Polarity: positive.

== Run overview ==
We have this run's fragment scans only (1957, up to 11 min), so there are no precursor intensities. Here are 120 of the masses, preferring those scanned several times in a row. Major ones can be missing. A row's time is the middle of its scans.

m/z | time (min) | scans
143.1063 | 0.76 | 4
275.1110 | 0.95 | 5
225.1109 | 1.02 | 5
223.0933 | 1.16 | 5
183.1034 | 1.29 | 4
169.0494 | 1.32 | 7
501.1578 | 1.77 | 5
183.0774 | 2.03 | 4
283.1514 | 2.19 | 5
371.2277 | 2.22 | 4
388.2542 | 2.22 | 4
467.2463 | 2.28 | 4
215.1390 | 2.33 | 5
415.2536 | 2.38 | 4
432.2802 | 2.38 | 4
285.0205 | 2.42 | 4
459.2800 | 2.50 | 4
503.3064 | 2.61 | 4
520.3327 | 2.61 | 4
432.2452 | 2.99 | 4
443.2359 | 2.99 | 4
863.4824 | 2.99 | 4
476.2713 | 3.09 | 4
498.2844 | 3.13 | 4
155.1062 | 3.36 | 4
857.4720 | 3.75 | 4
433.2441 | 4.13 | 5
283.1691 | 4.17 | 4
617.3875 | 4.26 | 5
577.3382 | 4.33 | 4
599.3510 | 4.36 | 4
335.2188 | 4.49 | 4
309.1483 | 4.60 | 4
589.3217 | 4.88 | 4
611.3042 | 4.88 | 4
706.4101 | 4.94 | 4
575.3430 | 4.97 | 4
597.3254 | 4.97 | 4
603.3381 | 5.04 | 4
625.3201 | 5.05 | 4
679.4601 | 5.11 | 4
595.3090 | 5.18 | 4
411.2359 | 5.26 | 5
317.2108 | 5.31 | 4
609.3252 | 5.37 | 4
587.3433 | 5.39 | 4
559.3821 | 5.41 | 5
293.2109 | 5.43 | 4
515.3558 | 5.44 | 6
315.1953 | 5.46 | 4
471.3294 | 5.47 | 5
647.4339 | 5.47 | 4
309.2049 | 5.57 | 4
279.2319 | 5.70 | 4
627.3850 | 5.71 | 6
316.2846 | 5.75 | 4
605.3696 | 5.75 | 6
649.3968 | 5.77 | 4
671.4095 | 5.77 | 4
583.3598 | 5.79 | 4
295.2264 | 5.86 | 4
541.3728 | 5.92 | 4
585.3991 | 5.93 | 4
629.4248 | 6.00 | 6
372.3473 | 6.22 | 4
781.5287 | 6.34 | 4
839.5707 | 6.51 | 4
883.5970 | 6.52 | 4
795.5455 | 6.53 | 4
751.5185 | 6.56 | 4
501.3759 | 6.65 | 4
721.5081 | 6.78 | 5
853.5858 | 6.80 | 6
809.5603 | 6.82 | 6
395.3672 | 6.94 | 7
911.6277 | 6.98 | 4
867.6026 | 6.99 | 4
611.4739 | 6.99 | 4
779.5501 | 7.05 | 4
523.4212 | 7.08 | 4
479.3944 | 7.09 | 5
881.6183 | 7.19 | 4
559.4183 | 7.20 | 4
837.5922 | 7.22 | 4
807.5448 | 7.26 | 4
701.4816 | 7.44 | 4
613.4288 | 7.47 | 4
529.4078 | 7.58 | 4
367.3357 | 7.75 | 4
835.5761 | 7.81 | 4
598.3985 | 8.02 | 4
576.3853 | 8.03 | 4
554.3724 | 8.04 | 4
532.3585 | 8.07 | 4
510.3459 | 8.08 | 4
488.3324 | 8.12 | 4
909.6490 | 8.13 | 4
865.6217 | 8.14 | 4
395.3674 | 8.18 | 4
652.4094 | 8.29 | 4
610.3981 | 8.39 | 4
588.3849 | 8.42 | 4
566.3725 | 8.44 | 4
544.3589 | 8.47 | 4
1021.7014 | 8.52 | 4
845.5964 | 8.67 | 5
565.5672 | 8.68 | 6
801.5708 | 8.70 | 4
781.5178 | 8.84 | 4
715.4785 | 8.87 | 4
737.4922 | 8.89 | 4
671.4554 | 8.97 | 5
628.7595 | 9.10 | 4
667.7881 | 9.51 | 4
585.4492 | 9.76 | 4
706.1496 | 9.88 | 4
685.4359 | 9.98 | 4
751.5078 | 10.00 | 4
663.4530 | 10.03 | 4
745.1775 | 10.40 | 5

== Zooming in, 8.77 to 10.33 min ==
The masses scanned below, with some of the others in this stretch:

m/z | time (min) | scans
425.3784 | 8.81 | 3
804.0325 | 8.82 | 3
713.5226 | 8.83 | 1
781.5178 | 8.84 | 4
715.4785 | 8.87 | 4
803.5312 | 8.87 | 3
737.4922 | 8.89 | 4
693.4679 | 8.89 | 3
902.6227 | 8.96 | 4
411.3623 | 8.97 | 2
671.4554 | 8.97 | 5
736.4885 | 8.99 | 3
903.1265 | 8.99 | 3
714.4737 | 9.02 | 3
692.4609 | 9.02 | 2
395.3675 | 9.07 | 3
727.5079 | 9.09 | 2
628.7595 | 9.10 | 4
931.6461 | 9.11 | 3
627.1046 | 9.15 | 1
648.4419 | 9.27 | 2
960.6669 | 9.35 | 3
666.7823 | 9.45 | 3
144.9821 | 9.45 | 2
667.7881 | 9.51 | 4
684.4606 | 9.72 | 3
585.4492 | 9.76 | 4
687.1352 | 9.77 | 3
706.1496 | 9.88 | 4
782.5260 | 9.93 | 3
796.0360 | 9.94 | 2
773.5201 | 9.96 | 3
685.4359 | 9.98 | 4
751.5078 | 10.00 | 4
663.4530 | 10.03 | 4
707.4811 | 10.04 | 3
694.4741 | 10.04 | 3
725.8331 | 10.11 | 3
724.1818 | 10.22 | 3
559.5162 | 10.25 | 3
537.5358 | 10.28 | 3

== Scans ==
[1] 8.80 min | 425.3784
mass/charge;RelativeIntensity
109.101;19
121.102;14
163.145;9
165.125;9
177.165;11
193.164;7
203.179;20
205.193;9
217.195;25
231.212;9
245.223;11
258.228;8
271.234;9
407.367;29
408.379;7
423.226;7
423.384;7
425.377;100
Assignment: Ion formula C30H49O+; adduct and structure open.

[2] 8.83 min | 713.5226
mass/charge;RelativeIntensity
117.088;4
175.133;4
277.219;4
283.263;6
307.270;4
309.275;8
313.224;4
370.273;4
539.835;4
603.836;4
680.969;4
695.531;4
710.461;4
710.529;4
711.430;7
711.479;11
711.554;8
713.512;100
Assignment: No confident formula. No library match.

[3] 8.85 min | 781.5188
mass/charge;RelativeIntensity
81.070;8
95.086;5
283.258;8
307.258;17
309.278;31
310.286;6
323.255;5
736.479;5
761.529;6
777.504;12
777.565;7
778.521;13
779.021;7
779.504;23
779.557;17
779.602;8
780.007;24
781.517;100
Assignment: By mass alone: 95.086 C7H11+, 81.070 C6H9+. No confident formula. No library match.

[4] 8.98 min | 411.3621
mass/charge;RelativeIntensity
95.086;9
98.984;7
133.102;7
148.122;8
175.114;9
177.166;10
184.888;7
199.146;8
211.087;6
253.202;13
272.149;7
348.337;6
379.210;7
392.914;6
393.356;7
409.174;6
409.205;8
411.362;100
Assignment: Best ion formula, uncertain: C29H47O+. A better scan would help confirm this.

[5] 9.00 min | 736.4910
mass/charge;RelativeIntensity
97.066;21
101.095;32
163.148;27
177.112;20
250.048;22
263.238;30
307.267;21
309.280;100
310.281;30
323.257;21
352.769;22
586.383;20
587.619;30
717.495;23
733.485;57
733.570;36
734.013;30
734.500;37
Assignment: Best ion formula, uncertain: C41H71NO8P+.

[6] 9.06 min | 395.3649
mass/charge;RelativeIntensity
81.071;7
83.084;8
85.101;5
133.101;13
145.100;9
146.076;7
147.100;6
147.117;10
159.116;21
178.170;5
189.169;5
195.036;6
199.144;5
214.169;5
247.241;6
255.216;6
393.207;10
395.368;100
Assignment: Best ion formula, uncertain: C29H47+. A better scan would help confirm this.

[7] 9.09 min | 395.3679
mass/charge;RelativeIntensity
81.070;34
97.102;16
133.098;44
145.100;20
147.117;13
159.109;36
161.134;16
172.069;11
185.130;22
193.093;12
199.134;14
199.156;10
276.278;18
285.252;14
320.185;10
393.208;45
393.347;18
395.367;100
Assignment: Ion formula C29H47+; adduct and structure open. A better scan would help confirm this. Much of the strong signal is not assigned to this ion.

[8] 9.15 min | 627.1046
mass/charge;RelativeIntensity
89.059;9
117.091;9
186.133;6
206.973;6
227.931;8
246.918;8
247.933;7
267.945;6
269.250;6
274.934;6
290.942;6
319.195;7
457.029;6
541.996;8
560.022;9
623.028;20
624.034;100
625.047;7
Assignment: By mass alone: 117.091 C6H13O2+, 89.059 C4H9O2+. No confident formula. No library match.

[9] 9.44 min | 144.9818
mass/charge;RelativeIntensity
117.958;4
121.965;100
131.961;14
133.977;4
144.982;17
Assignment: Likely inorganic or metal-containing ion.

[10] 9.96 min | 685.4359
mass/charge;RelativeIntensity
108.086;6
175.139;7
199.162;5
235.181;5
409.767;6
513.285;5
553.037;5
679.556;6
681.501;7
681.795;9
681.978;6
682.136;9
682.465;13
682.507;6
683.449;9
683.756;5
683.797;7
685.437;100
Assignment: Ion formula C42H63NaO4P+; adduct and structure open. This ion alone may not settle the call.

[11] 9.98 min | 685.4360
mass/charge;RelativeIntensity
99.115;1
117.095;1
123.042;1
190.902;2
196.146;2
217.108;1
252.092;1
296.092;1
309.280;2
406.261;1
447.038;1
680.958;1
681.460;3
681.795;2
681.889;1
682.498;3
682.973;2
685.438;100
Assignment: Ion formula C42H63NaO4P+; adduct and structure open. This ion alone may not settle the call.

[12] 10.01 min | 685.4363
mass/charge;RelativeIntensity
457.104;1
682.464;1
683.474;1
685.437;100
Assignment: Ion formula C42H63NaO4P+; adduct and structure open. This ion alone may not settle the call.

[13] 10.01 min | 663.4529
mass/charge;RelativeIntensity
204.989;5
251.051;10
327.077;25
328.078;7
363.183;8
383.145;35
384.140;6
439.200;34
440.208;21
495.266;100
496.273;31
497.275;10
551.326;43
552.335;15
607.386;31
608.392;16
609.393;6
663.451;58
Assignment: Level 2: Tris(2,4-di-tert-butylphenyl)phosphate | C42H63O4P | [M+H]+ | CC(C)(C)c1ccc(OP(=O)(Oc2ccc(C(C)(C)C)cc2C(C)(C)C)Oc2ccc(C(C)(C)C)cc2C(C)(C)C)c(C(C)(C)C)c1. (Organic acids and derivatives > Organic phosphoric acids and derivatives).
Fragment ions: m/z 663.451 C42H64O4P+ precursor | m/z 552.335 C34H49O4P+• | m/z 551.326 C34H48O4P+ (C8H16 lost) | m/z 496.273 C30H41O4P+• | m/z 495.266 C30H40O4P+ (C12H24 lost) | m/z 327.077 C18H16O4P+

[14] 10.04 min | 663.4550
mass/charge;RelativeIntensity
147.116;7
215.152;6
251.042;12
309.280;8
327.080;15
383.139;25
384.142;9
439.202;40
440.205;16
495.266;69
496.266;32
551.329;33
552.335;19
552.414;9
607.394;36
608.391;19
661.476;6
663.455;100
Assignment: [M+H]+ of C42H63O4P, probably Tris(2,4-di-tert-butylphenyl)phosphate, CC(C)(C)c1ccc(OP(=O)(Oc2ccc(C(C)(C)C)cc2C(C)(C)C)Oc2ccc(C(C)(C)C)cc2C(C)(C)C)c(C(C)(C)C)c1. Class: Organic phosphoric acids and derivatives.
Fragment ions: m/z 663.455 C42H64O4P+ precursor | m/z 552.335 C34H49O4P+• | m/z 551.329 C34H48O4P+ (C8H16 lost) | m/z 495.266 C30H40O4P+ (C12H24 lost) | m/z 439.202 C26H32O4P+ | m/z 383.139 C22H24O4P+ | m/z 147.116 C11H15+
Structure candidates for C42H63O4P [M+H]+, most likely first: 80% Tris(2,4-di-tert-butylphenyl)phosphate, CC(C)(C)c1ccc(OP(=O)(Oc2ccc(C(C)(C)C)cc2C(C)(C)C)Oc2ccc(C(C)(C)C)cc2C(C)(C)C)c(C(C)(C)C)c1 | 20% something else

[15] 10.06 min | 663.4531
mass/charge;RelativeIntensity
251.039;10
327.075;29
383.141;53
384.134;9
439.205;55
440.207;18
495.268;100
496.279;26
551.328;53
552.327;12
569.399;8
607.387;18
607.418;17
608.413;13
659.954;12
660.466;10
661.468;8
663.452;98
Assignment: Ion formula C42H64O4P+; adduct and structure open.

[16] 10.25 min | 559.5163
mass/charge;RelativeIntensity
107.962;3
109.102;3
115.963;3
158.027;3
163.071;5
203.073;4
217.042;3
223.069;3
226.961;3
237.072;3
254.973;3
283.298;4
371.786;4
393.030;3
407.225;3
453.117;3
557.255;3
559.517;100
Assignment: Ion formula C34H68N2NaO2+; adduct and structure open. This ion alone may not settle the call.

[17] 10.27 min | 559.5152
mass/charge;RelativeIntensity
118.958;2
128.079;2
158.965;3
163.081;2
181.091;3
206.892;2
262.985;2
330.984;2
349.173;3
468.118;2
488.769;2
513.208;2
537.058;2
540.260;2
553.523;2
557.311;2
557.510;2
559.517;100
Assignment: Best ion formula, uncertain: C34H68N2NaO2+. This ion alone may not settle the call.

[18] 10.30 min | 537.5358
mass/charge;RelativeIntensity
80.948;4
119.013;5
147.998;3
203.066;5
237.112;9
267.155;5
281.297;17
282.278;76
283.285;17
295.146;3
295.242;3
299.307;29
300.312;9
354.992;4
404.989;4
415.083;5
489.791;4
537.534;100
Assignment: Ion C34H69N2O2+, likely [M+H]+ of C34H68N2O2; structure open. A better scan would help confirm this.
Fragment ions: m/z 537.534 C34H69N2O2+ precursor | m/z 282.278 C18H36NO+
Structure candidates for C34H68N2O2 [M+H]+, most likely first: 28% N-[2-(hexadecanoylamino)ethyl]hexadecanamide, CCCCCCCCCCCCCCCC(=O)NCCNC(=O)CCCCCCCCCCCCCCC | 6% 2-hexyl-N-[2-(2-hexyldecanoylamino)ethyl]decanamide, CCCCCCCCC(CCCCCC)C(=O)NCCNC(=O)C(CCCCCC)CCCCCCCC | 66% something else

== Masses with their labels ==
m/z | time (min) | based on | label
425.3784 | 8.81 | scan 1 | probably C30H49O+
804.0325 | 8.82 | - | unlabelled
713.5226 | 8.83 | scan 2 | unlabelled
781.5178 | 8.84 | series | probably a PEG-type polymer or detergent, in a series with steps of C2H4O
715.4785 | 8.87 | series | probably a PEG-type polymer or detergent, in a series with steps of C2H4O
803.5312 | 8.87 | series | probably a PEG-type polymer or detergent, in a series with steps of C2H4O
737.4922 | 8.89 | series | probably a PEG-type polymer or detergent, in a series with steps of C2H4O
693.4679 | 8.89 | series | probably a PEG-type polymer or detergent, in a series with steps of C2H4O
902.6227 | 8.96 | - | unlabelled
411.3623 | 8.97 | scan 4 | tentatively C29H47O+
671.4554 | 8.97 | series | probably a PEG-type polymer or detergent, in a series with steps of C2H4O
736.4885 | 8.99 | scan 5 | tentatively C41H71NO8P+
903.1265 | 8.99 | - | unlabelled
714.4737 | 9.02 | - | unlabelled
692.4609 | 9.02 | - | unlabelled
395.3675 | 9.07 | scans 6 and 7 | tentatively C29H47+
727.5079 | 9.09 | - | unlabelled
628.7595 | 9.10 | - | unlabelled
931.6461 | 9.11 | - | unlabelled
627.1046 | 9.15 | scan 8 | unlabelled
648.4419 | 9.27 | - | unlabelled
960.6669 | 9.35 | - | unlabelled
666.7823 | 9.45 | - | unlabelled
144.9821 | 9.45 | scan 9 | probably an inorganic or metal-containing ion
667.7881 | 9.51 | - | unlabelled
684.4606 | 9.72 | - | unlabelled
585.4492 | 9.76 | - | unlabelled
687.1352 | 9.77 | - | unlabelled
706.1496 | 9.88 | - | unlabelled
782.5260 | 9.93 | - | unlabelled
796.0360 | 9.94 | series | probably a PEG-type polymer or detergent, in a series with steps of C2H4O
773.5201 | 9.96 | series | probably a PEG-type polymer or detergent, in a series with steps of C2H4O
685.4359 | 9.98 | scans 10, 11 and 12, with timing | probably [M+Na]+ of the molecule that gives 663.4530 (putatively Tris(2,4-di-tert-butylphenyl)phosphate), usually a lab contaminant
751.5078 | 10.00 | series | probably a PEG-type polymer or detergent, in a series with steps of C2H4O
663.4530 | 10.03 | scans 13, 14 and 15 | putatively Tris(2,4-di-tert-butylphenyl)phosphate, C42H63O4P [M+H]+, usually a lab contaminant
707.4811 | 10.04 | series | probably a PEG-type polymer or detergent, in a series with steps of C2H4O
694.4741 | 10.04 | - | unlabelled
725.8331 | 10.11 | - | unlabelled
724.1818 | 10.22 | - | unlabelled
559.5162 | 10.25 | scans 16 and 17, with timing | probably [M+Na]+ of the molecule that gives 537.5358 (C34H68N2O2)
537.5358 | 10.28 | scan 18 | probably C34H68N2O2 [M+H]+

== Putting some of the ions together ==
- At 10.03 min, 2 masses probably come from one molecule, putatively Tris(2,4-di-tert-butylphenyl)phosphate (C42H63O4P), usually a lab contaminant: 663.4530 [M+H]+ and 685.4359 [M+Na]+.
- At 10.28 min, 2 masses probably come from one molecule, C34H68N2O2: 537.5358 [M+H]+ and 559.5162 [M+Na]+.